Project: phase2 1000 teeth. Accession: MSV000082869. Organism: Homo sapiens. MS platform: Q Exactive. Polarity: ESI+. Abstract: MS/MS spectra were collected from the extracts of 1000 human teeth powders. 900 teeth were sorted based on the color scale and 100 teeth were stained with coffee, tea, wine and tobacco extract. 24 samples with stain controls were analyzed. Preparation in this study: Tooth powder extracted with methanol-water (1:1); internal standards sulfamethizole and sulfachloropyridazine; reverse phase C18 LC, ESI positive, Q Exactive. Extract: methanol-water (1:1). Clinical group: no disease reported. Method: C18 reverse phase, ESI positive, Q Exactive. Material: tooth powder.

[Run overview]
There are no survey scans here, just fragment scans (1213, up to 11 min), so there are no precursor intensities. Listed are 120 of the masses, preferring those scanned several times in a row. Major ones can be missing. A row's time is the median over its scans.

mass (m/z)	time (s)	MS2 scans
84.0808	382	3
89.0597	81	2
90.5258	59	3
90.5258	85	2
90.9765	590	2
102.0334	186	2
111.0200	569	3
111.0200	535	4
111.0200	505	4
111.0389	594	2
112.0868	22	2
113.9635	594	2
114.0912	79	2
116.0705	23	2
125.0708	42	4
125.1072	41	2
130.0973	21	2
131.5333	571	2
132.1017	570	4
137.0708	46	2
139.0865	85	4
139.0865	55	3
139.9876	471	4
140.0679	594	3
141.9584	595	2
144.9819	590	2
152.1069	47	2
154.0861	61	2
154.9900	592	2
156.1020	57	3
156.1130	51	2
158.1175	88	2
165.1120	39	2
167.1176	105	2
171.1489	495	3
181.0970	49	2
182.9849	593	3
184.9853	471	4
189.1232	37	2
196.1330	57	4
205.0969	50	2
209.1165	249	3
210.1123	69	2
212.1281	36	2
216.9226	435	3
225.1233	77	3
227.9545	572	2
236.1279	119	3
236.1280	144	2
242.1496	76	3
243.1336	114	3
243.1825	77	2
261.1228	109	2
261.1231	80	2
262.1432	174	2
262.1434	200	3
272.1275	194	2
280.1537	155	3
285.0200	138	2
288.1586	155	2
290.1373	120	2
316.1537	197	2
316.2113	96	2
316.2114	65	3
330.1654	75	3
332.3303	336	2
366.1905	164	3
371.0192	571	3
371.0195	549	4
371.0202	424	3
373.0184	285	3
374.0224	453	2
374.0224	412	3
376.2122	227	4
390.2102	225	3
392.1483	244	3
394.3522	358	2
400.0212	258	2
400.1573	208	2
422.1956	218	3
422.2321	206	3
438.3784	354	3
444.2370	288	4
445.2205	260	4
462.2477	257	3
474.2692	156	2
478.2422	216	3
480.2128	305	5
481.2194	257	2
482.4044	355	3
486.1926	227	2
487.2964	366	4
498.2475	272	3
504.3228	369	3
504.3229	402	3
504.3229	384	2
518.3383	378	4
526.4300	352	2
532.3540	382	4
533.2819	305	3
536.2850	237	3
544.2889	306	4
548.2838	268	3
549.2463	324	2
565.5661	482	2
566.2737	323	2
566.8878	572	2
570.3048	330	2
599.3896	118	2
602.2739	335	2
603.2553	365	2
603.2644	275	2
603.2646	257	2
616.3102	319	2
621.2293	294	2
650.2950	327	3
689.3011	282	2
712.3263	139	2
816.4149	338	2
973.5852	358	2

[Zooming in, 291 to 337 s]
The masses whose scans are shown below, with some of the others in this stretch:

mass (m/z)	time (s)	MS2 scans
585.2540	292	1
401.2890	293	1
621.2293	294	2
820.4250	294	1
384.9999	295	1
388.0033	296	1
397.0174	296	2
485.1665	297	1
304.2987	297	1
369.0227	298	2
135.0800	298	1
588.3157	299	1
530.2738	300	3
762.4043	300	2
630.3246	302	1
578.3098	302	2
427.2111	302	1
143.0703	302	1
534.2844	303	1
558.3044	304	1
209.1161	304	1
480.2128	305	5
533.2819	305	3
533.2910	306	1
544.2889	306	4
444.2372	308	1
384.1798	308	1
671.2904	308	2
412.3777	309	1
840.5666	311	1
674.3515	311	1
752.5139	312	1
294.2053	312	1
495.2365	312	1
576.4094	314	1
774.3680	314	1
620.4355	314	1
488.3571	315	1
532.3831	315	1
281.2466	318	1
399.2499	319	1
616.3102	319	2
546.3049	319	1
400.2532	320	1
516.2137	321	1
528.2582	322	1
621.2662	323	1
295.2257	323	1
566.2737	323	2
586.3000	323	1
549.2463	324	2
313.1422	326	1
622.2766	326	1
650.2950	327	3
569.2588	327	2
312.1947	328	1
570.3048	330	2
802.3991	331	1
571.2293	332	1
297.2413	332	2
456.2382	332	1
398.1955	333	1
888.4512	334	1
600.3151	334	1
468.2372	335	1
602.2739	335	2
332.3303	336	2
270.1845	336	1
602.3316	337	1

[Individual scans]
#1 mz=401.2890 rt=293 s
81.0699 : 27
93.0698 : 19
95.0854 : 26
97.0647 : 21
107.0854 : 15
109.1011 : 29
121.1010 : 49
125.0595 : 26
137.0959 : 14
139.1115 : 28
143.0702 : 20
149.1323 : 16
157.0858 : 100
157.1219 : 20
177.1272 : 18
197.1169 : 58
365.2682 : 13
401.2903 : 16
Likely formula C22H40O6 ([M+H]+, ion C22H41O6+).
Peak formulas, by exact mass: 81.0699 C6H9+ | 93.0698 C7H9+ | 95.0854 C7H11+ | 97.0647 C6H9O+ | 107.0854 C8H11+ | 109.1011 C8H13+ | 121.1010 C9H13+ | 125.0595 C7H9O2+ | 137.0959 C9H13O+ | 139.1115 C9H15O+ | 143.0702 C7H11O3+ | 149.1323 C11H17+ | 157.0858 C8H13O3+ | 157.1219 C9H17O2+ | 177.1272 C12H17O+ | 197.1169 C11H17O3+ | 365.2682 C22H37O4+ (loss of 2 H2O) | 401.2903 C22H41O6+ precursor

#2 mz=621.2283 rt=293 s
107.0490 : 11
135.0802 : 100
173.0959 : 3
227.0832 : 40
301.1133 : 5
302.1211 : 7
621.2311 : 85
Formula candidates: C32H38NaO11+ 0.51. The first would be C32H38O11 as [M+Na]+. Assuming C32H38NaO11+: assigned ions: 301.1133 C10H21O10+, 135.0802 C9H11O+, 107.0490 C7H7O+.

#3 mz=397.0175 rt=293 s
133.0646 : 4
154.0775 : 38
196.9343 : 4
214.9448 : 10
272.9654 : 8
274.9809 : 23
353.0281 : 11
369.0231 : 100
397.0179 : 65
Mass differences fit CO to 369.0231, CO2 to 353.0281. Formula candidates: C19H14BrN2O3+ 0.12.

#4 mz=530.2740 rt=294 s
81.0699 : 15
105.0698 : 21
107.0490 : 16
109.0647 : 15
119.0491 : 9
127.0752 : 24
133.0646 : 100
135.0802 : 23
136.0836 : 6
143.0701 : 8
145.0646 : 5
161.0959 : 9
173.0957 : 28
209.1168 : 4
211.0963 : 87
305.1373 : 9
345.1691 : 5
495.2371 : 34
Likely formula C29H36O8 ([M+NH4]+, ion C29H40NO8+).
Peak formulas, by exact mass: 81.0699 C6H9+ | 105.0698 C8H9+ | 107.0490 C7H7O+ | 109.0647 C7H9O+ | 119.0491 C8H7O+ | 127.0752 C7H11O2+ | 133.0646 C9H9O+ | 135.0802 C9H11O+ | 143.0701 C7H11O3+ | 145.0646 C10H9O+ | 161.0959 C11H13O+ | 173.0957 C12H13O+ | 211.0963 C11H15O4+ | 305.1373 C17H21O5+ | 345.1691 C20H25O5+ | 495.2371 C29H35O7+ (loss of H2O + NH3)

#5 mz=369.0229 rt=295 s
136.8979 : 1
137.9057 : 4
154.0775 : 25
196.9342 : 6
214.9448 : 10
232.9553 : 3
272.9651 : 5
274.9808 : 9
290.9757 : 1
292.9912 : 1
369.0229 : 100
Likely inorganic or metal-containing ion.

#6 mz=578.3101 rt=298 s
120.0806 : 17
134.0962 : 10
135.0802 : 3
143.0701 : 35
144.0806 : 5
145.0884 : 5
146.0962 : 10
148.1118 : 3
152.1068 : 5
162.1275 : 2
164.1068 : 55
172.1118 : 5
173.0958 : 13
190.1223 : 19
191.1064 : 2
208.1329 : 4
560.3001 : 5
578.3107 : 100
Formula candidates: C34H44NO7+ 0.72; C27H49NO10P+ 0.22. Assuming C34H44NO7+: fragments: 560.3001 C34H42NO6+, 208.1329 C12H18NO2+, 190.1223 C12H16NO+, 173.0958 C12H13O+, 172.1118 C12H14N+, 164.1068 C10H14NO+, 152.1068 C9H14NO+, 148.1118 C10H14N+, 146.0962 C10H12N+, 144.0806 C10H10N+, 143.0701 C7H11O3+, 135.0802 C9H11O+, 134.0962 C9H12N+, 120.0806 C8H10N+.

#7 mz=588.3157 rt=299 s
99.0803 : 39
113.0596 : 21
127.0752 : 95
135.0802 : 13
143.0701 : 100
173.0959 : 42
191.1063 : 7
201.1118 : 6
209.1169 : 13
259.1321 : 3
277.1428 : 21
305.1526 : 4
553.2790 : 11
Likely formula C32H42O9 ([M+NH4]+, ion C32H46NO9+).
Peak formulas, by exact mass: 99.0803 C6H11O+ | 113.0596 C6H9O2+ | 127.0752 C7H11O2+ | 135.0802 C9H11O+ | 143.0701 C7H11O3+ | 173.0959 C12H13O+ | 191.1063 C12H15O2+ | 201.1118 C10H17O4+ | 209.1169 C12H17O3+ | 277.1428 C16H21O4+ | 553.2790 C32H41O8+ (loss of H2O + NH3)

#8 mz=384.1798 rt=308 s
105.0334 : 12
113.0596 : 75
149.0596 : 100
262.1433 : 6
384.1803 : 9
Ion formula C22H26NO5+; adduct and structure open. Likely class: Benzene and substituted derivatives.
Peak formulas, by exact mass: 105.0334 C7H5O+ | 113.0596 C6H9O2+ | 149.0596 C9H9O2+ | 262.1433 C15H20NO3+ | 384.1803 C22H26NO5+ precursor

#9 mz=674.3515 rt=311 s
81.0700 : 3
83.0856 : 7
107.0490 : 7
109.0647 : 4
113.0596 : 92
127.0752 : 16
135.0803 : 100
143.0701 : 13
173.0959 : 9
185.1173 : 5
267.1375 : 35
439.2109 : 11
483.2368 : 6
Likely formula C36H48O11 ([M+NH4]+, ion C36H52NO11+).
Peak formulas, by exact mass: 83.0856 C6H11+ | 107.0490 C7H7O+ | 109.0647 C7H9O+ | 113.0596 C6H9O2+ | 127.0752 C7H11O2+ | 135.0803 C9H11O+ | 143.0701 C7H11O3+ | 173.0959 C12H13O+ | 185.1173 C10H17O3+ | 267.1375 C18H19O2+ | 439.2109 C26H31O6+ | 483.2368 C28H35O7+

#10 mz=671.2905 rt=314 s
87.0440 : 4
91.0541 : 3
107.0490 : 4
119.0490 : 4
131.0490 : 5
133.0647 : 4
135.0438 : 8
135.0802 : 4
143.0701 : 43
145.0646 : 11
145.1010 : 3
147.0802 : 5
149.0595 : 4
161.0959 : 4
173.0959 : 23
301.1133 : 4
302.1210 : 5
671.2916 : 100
Formula candidates: C32H47O15+ 0.64. The first would be C32H46O15 as [M+H]+. Assuming C32H47O15+: fragments: 301.1133 C10H21O10+, 173.0959 C12H13O+, 161.0959 C11H13O+, 149.0595 C9H9O2+, 147.0802 C10H11O+, 145.1010 C11H13+, 145.0646 C10H9O+, 143.0701 C7H11O3+, 135.0802 C9H11O+, 135.0438 C8H7O2+, 133.0647 C9H9O+, 131.0490 C9H7O+, 119.0490 C8H7O+, 107.0490 C7H7O+, 91.0541 C7H7+, 87.0440 C4H7O2+.

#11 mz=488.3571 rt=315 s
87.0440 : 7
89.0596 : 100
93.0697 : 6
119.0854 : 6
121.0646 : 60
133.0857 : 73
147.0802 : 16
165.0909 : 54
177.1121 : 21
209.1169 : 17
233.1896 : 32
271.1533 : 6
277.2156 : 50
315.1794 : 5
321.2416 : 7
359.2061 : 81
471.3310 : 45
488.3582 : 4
Likely CC(C)(C)CC(C)(C)c1ccc(OCCOCCOCCOCCOCCOCCO)cc1 (C26H46O7, [M+NH4]+).
Structure candidates for C26H46O7 [M+NH4]+, most likely first: 0.78 CC(C)(C)CC(C)(C)c1ccc(OCCOCCOCCOCCOCCOCCO)cc1 | 0.22 not listed
Peak formulas, by exact mass: 87.0440 C4H7O2+ | 93.0697 C7H9+ | 119.0854 C9H11+ | 121.0646 C8H9O+ | 147.0802 C10H11O+ | 165.0909 C10H13O2+ | 209.1169 C12H17O3+ | 233.1896 C16H25O+ from *CCOc1ccc(C(C)(C)CC(C)(C)C)cc1 | 271.1533 C14H23O5+ | 315.1794 C16H27O6+ | 359.2061 C18H31O7+ from *c1ccc(OCCOCCOCCOCCOCCOCCO)cc1 | 471.3310 C26H47O7+ (loss of NH3) | 488.3582 C26H50NO7+ precursor

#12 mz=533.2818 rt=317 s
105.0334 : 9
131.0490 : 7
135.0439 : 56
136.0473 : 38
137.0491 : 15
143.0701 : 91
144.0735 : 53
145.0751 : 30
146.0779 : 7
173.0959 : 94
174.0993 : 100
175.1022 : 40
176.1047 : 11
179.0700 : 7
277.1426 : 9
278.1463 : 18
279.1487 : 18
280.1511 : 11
Fragments with one fitting formula: 145.0751 C9H9N2+.

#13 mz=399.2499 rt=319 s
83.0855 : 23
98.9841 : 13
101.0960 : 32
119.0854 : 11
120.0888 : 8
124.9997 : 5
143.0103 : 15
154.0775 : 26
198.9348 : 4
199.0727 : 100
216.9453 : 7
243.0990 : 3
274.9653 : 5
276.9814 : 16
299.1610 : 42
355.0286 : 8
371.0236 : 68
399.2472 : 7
Likely Tri(butoxyethyl)phosphate, CCCCOCCOP(=O)(OCCOCCCC)OCCOCCCC (C18H39O7P, [M+H]+).
Structure candidates for C18H39O7P [M+H]+, most likely first: 0.89 Tri(butoxyethyl)phosphate, CCCCOCCOP(=O)(OCCOCCCC)OCCOCCCC | 0.11 not listed
Peak formulas, by exact mass: 83.0855 C6H11+ | 98.9841 H4O4P+ | 101.0960 C6H13O+ from *CCOCCCC | 119.0854 C9H11+ | 124.9997 C2H6O4P+ | 143.0103 C2H8O5P+ | 154.0775 C12H10+• | 199.0727 C6H16O5P+ | 299.1610 C12H28O6P+ from *OP(=O)(OCCOCCCC)OCCOCCCC | 399.2472 C18H40O7P+ precursor

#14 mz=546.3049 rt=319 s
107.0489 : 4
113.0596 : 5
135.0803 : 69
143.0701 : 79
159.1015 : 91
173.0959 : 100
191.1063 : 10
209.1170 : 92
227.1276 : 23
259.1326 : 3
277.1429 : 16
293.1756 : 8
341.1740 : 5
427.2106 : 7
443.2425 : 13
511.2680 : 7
Tentatively C=C(C)C(=O)OCC(O)COc1ccc(C(C)(C)c2ccc(OCC(O)COC(=O)C(C)(C)C)cc2)cc1 or a related isomer (C30H40O8, [M+NH4]+). Likely class: Benzene and substituted derivatives.
Structure candidates for C30H40O8 [M+NH4]+, most likely first: 0.41 C=C(C)C(=O)OCC(O)COc1ccc(C(C)(C)c2ccc(OCC(O)COC(=O)C(C)(C)C)cc2)cc1 | 0.03 C=C(C)C(=O)OCC(O)COc1ccc(C(C)(C)c2ccc(OCC(O)COC(=O)C(C)CC)cc2)cc1 (in silico) | 0.56 not listed
Peak formulas, by exact mass: 113.0596 C6H9O2+ | 135.0803 C9H11O+ | 143.0701 C7H11O3+ | 159.1015 C8H15O3+ | 173.0959 C12H13O+ | 191.1063 C12H15O2+ | 209.1170 C12H17O3+ | 227.1276 C12H19O4+ | 277.1429 C16H21O4+ | 293.1756 C17H25O4+ | 341.1740 C21H25O4+ | 427.2106 C25H31O6+ | 443.2425 C26H35O6+ | 511.2680 C30H39O7+ (loss of H2O + NH3)

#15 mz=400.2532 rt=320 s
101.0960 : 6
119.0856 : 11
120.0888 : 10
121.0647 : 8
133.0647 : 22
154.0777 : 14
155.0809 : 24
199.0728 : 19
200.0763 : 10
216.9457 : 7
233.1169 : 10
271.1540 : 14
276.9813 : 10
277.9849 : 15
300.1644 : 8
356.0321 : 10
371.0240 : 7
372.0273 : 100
Best ion formula, uncertain: C18H40O7P+. What was isolated is the M+1 isotope of that ion.

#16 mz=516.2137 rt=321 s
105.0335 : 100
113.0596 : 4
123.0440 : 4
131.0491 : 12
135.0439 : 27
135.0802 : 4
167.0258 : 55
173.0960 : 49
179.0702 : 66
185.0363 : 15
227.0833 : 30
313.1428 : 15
Formula candidates: C27H35NO7P+ 0.26.

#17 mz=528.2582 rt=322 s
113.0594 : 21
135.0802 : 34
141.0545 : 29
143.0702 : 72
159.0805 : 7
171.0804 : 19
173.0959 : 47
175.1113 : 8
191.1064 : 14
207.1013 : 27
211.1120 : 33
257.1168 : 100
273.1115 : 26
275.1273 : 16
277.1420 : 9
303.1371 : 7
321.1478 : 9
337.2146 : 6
Likely formula C29H34O8 ([M+NH4]+, ion C29H38NO8+). Likely class: Benzene and substituted derivatives.
Peak formulas, by exact mass: 113.0594 C6H9O2+ | 135.0802 C9H11O+ | 141.0545 C7H9O3+ | 143.0702 C7H11O3+ | 159.0805 C11H11O+ | 171.0804 C12H11O+ | 173.0959 C12H13O+ | 175.1113 C12H15O+ | 191.1064 C12H15O2+ | 207.1013 C12H15O3+ | 211.1120 C15H15O+ | 257.1168 C16H17O3+ | 273.1115 C16H17O4+ | 275.1273 C16H19O4+ | 277.1420 C16H21O4+ | 303.1371 C21H19O2+ | 321.1478 C21H21O3+ | 337.2146 C23H29O2+

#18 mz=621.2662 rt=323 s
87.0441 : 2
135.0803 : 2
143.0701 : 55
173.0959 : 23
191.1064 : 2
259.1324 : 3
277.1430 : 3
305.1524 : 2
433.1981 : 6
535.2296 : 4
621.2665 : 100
Likely formula C33H42O10 ([M+Na]+, ion C33H42NaO10+). Another ion of the same compound would help confirm this.
Peak formulas, by exact mass: 143.0701 C7H11O3+ | 173.0959 C12H13O+ | 259.1324 C16H19O3+ | 277.1430 C16H21O4+ | 621.2665 C33H42NaO10+ precursor

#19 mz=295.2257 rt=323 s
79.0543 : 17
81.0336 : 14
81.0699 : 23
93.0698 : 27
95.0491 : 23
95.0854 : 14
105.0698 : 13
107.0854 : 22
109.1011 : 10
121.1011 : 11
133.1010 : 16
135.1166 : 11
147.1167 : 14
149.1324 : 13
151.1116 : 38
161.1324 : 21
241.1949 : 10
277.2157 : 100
Tentatively the lipid FA 18:3;O (C18H30O3, [M+H]+).
Peak formulas, by exact mass: 79.0543 C6H7+ | 81.0336 C5H5O+ | 81.0699 C6H9+ | 93.0698 C7H9+ | 95.0491 C6H7O+ | 95.0854 C7H11+ | 105.0698 C8H9+ | 107.0854 C8H11+ | 109.1011 C8H13+ | 121.1011 C9H13+ | 133.1010 C10H13+ | 135.1166 C10H15+ | 147.1167 C11H15+ | 149.1324 C11H17+ | 151.1116 C10H15O+ | 161.1324 C12H17+ | 241.1949 C18H25+ (loss of 3 H2O) | 277.2157 C18H29O2+ (loss of H2O)

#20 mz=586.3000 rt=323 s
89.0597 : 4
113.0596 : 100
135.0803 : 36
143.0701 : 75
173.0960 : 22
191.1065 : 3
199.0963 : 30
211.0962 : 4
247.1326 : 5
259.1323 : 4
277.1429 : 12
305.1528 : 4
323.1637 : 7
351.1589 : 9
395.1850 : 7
Best ion formula, uncertain: C32H44NO9+.
Peak formulas, by exact mass: 113.0596 C6H9O2+ | 135.0803 C9H11O+ | 143.0701 C7H11O3+ | 173.0960 C12H13O+ | 199.0963 C10H15O4+ | 211.0962 C11H15O4+ | 247.1326 C15H19O3+ | 277.1429 C16H21O4+ | 323.1637 C21H23O3+ | 351.1589 C22H23O4+ | 395.1850 C24H27O5+

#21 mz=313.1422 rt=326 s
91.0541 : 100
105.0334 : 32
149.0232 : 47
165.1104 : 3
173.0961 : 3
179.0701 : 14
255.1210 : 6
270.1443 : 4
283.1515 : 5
Likely formula C19H20O4 ([M+H]+, ion C19H21O4+).
Peak formulas, by exact mass: 91.0541 C7H7+ | 105.0334 C7H5O+ | 149.0232 C8H5O3+ | 179.0701 C10H11O3+

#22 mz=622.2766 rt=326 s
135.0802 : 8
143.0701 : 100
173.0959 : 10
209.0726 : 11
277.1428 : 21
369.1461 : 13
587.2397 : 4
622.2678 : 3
Likely formula C32H41ClO9 ([M+NH4]+, ion C32H45ClNO9+).
Structure candidates for C32H41ClO9 [M+NH4]+, most likely first: 0.12 C=C(C)C(=O)OCC(O)COc1ccc(C(C)(C)c2ccc(OCC(CCl)OCC(O)COC(=O)C(=C)C)cc2)cc1 (in silico) | 0.88 not listed
Peak formulas, by exact mass: 135.0802 C9H11O+ | 143.0701 C7H11O3+ | 173.0959 C12H13O+ | 209.0726 C12H14ClO+ | 277.1428 C16H21O4+ | 369.1461 C19H26ClO5+ | 587.2397 C32H40ClO8+ (loss of H2O + NH3)

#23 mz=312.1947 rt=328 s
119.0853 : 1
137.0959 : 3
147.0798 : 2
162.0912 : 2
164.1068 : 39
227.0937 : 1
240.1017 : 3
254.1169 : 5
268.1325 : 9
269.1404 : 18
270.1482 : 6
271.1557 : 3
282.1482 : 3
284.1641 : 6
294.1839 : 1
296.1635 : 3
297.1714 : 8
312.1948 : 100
Tentatively CC1=CC(=O)C(C(C)C)=CC1=Nc1cc(C(C)C)c(O)cc1C or a related isomer (C20H25NO2, [M+H]+).
Structure candidates for C20H25NO2 [M+H]+, most likely first: 0.41 CC1=CC(=O)C(C(C)C)=CC1=Nc1cc(C(C)C)c(O)cc1C | 0.59 not listed
Peak formulas, by exact mass: 137.0959 C9H13O+ | 147.0798 C10H11O+ | 162.0912 C10H12NO+ | 164.1068 C10H14NO+ | 240.1017 C15H14NO2+ (loss of C5H12) | 254.1169 C16H16NO2+ (loss of C4H10) | 268.1325 C17H18NO2+ (loss of C3H8) | 269.1404 C17H19NO2+• | 270.1482 C17H20NO2+ (loss of C3H6) | 282.1482 C18H20NO2+ (loss of C2H6) | 284.1641 C18H22NO2+ (loss of C2H4) | 296.1635 C19H22NO2+ (loss of CH4) | 297.1714 C19H23NO2+• | 312.1948 C20H26NO2+ precursor

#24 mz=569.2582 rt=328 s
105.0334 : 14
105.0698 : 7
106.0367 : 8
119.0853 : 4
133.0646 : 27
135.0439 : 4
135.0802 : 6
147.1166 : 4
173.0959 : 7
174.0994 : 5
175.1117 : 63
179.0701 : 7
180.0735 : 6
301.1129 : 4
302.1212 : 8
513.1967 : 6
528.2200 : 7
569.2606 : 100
Tentatively CC1(C)CCc2ccc(CN3CCC(CC4CC4)(C(=O)NCc4cc(C(F)(F)F)cc(C(F)(F)F)c4)C3)cc2O1 or a related isomer (C30H34F6N2O2, [M+H]+).
Peak formulas, by exact mass: 105.0334 C7H5O+ | 105.0698 C8H9+ | 119.0853 C9H11+ | 133.0646 C9H9O+ | 135.0439 C8H7O2+ | 135.0802 C9H11O+ | 147.1166 C11H15+ | 173.0959 C12H13O+ | 513.1967 C26H27F6N2O2+ (loss of C4H8) | 528.2200 C27H30F6N2O2+• | 569.2606 C30H35F6N2O2+ precursor

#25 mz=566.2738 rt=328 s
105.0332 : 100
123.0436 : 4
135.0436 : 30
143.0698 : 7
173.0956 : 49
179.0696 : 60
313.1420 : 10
Best ion formula, uncertain: C30H41NNaO8+. Another ion of the same compound would help confirm this.
Peak formulas, by exact mass: 105.0332 C7H5O+ | 135.0436 C8H7O2+ | 143.0698 C7H11O3+ | 173.0956 C12H13O+ | 179.0696 C10H11O3+

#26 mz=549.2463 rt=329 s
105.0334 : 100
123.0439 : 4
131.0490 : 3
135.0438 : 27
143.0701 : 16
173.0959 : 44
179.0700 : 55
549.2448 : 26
Formula candidates: C32H37O8+ 0.60. Assuming C32H37O8+: assigned ions: 179.0700 C10H11O3+, 173.0959 C12H13O+, 143.0701 C7H11O3+, 135.0438 C8H7O2+, 123.0439 C7H7O2+, 105.0334 C7H5O+.

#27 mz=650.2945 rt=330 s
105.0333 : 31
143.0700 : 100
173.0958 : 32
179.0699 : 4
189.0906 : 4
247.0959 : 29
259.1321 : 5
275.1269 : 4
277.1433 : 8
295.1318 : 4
Likely formula C36H40O10 ([M+NH4]+, ion C36H44NO10+). Likely class: Benzene and substituted derivatives.
Peak formulas, by exact mass: 105.0333 C7H5O+ | 143.0700 C7H11O3+ | 173.0958 C12H13O+ | 189.0906 C12H13O2+ | 247.0959 C14H15O4+ | 259.1321 C16H19O3+ | 277.1433 C16H21O4+

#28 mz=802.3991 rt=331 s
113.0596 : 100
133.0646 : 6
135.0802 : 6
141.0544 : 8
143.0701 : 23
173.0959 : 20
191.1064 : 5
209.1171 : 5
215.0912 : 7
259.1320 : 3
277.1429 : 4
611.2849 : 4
Best ion formula, uncertain: C40H61NNaO14+. Another ion of the same compound would help confirm this.
Peak formulas, by exact mass: 113.0596 C6H9O2+ | 133.0646 C9H9O+ | 135.0802 C9H11O+ | 141.0544 C7H9O3+ | 143.0701 C7H11O3+ | 173.0959 C12H13O+ | 191.1064 C12H15O2+ | 209.1171 C12H17O3+ | 215.0912 C10H15O5+

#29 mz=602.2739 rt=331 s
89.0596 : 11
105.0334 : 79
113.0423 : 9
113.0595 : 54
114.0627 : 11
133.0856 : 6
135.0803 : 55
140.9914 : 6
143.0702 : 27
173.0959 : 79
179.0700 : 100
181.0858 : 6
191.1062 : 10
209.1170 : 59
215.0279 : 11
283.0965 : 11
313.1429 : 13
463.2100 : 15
Tentatively CC(C)(c1ccc(OCC(O)COC(=O)c2ccccc2)cc1)c1ccc(OCC(O)COC(=O)c2ccccc2)cc1 or a related isomer (C35H36O8, [M+NH4]+).
Structure candidates for C35H36O8 [M+NH4]+, most likely first: 0.42 CC(C)(c1ccc(OCC(O)COC(=O)c2ccccc2)cc1)c1ccc(OCC(O)COC(=O)c2ccccc2)cc1 | 0.58 not listed
Peak formulas, by exact mass: 105.0334 C7H5O+ | 113.0595 C6H9O2+ | 135.0803 C9H11O+ | 143.0702 C7H11O3+ | 173.0959 C12H13O+ | 179.0700 C10H11O3+ | 181.0858 C10H13O3+ | 191.1062 C12H15O2+ | 209.1170 C12H17O3+ | 283.0965 C17H15O4+ | 313.1429 C19H21O4+ | 463.2100 C28H31O6+

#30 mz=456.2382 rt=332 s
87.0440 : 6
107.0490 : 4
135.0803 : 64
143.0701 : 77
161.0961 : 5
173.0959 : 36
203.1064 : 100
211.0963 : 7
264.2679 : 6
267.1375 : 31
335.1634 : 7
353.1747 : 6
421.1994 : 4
Likely formula C26H30O6 ([M+NH4]+, ion C26H34NO6+). Likely class: Benzene and substituted derivatives.
Structure candidates for C26H30O6 [M+NH4]+, most likely first: 0.13 C=C(C)C(=O)OCC(O)COc1ccc(C(C)(C)c2ccc(OC(=O)C(=C)C)cc2)cc1 (in silico) | 0.07 C=C(C)C(=O)Oc1ccc(C(C)(C)c2ccc(OCC(CO)OC(=O)C(=C)C)cc2)cc1 | 0.80 not listed
Peak formulas, by exact mass: 87.0440 C4H7O2+ | 107.0490 C7H7O+ | 135.0803 C9H11O+ | 143.0701 C7H11O3+ | 161.0961 C11H13O+ | 173.0959 C12H13O+ | 203.1064 C13H15O2+ | 211.0963 C11H15O4+ | 267.1375 C18H19O2+ | 335.1634 C22H23O3+ | 353.1747 C22H25O4+ | 421.1994 C26H29O5+ (loss of H2O + NH3)

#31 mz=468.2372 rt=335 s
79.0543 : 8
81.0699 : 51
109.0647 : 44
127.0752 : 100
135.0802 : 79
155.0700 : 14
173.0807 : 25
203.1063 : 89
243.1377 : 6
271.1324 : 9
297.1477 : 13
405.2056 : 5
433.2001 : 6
Likely formula C27H30O6 ([M+NH4]+, ion C27H34NO6+).
Peak formulas, by exact mass: 79.0543 C6H7+ | 81.0699 C6H9+ | 109.0647 C7H9O+ | 127.0752 C7H11O2+ | 135.0802 C9H11O+ | 155.0700 C8H11O3+ | 173.0807 C8H13O4+ | 203.1063 C13H15O2+ | 243.1377 C16H19O2+ | 271.1324 C17H19O3+ | 297.1477 C19H21O3+ | 405.2056 C26H29O4+ (loss of CH5NO2) | 433.2001 C27H29O5+ (loss of H2O + NH3)

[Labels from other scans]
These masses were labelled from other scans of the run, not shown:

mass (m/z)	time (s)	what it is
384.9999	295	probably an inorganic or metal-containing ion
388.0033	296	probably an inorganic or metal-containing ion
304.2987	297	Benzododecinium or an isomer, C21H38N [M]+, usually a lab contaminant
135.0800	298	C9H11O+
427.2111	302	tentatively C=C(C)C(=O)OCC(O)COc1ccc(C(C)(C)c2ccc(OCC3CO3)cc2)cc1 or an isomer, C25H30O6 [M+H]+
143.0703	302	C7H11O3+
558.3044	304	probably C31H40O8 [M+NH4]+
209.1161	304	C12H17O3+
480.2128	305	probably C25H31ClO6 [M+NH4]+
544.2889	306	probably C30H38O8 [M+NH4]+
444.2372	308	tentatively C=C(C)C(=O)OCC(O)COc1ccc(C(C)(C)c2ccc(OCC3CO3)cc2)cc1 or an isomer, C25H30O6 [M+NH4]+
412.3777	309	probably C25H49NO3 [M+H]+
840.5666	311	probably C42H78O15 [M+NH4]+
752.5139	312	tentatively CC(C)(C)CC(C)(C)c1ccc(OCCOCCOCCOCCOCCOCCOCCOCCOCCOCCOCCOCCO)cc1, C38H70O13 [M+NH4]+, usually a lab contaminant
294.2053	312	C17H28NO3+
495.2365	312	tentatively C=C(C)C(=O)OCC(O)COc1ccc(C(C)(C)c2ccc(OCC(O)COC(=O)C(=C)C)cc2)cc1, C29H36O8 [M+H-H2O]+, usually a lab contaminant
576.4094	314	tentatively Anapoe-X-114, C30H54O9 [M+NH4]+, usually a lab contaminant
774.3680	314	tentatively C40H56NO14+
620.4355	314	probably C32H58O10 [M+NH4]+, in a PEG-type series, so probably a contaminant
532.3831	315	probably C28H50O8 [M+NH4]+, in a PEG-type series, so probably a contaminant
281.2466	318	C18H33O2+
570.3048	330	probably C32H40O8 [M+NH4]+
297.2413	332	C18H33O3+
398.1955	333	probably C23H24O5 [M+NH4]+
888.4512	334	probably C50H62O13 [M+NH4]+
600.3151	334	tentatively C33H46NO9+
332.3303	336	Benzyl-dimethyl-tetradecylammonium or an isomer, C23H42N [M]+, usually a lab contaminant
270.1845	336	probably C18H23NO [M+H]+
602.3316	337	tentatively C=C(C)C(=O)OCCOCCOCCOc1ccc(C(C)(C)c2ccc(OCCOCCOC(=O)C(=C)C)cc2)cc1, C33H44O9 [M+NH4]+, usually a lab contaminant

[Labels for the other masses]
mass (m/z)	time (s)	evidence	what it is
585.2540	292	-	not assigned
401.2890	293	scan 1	probably C22H40O6 [M+H]+
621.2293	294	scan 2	not assigned
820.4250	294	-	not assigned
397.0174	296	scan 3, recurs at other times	not assigned (perhaps background, or a peak's tail)
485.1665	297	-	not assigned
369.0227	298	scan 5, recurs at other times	probably an inorganic or metal-containing ion (perhaps background, or a peak's tail)
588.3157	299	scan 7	probably C32H42O9 [M+NH4]+
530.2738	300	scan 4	probably C29H36O8 [M+NH4]+
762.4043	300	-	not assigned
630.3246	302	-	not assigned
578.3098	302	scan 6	not assigned
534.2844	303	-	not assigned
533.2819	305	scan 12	not assigned
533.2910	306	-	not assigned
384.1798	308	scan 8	C22H26NO5+
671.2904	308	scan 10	not assigned
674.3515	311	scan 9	probably C36H48O11 [M+NH4]+
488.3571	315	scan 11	likely CC(C)(C)CC(C)(C)c1ccc(OCCOCCOCCOCCOCCOCCO)cc1, C26H46O7 [M+NH4]+, usually a lab contaminant
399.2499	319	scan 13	likely Tri(butoxyethyl)phosphate, C18H39O7P [M+H]+, usually a lab contaminant
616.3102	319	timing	probably [M+NH4]+ of the molecule that gives 621.2662 (C33H42O10)
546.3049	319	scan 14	tentatively C=C(C)C(=O)OCC(O)COc1ccc(C(C)(C)c2ccc(OCC(O)COC(=O)C(C)(C)C)cc2)cc1 or an isomer, C30H40O8 [M+NH4]+, usually a lab contaminant
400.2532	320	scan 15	perhaps an isotope peak of C18H40O7P+
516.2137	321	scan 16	not assigned
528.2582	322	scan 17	probably C29H34O8 [M+NH4]+
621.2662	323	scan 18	probably C33H42O10 [M+Na]+
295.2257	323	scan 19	tentatively FA 18:3;O, C18H30O3 [M+H]+
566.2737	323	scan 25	tentatively C30H41NNaO8+
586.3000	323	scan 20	tentatively C32H44NO9+
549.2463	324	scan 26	not assigned
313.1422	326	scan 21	probably C19H20O4 [M+H]+
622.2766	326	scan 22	probably C32H41ClO9 [M+NH4]+
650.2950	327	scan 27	probably C36H40O10 [M+NH4]+
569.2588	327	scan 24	tentatively CC1(C)CCc2ccc(CN3CCC(CC4CC4)(C(=O)NCc4cc(C(F)(F)F)cc(C(F)(F)F)c4)C3)cc2O1 or an isomer, C30H34F6N2O2 [M+H]+
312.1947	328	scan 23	tentatively CC1=CC(=O)C(C(C)C)=CC1=Nc1cc(C(C)C)c(O)cc1C or an isomer, C20H25NO2 [M+H]+
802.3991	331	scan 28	tentatively C40H61NNaO14+
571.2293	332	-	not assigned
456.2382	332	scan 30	probably C26H30O6 [M+NH4]+
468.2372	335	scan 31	probably C27H30O6 [M+NH4]+
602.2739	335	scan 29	tentatively CC(C)(c1ccc(OCC(O)COC(=O)c2ccccc2)cc1)c1ccc(OCC(O)COC(=O)c2ccccc2)cc1 or an isomer, C35H36O8 [M+NH4]+

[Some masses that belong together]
- At 323 s, 2 masses probably come from one molecule, C33H42O10: 621.2662 [M+Na]+ and 616.3102 [M+NH4]+.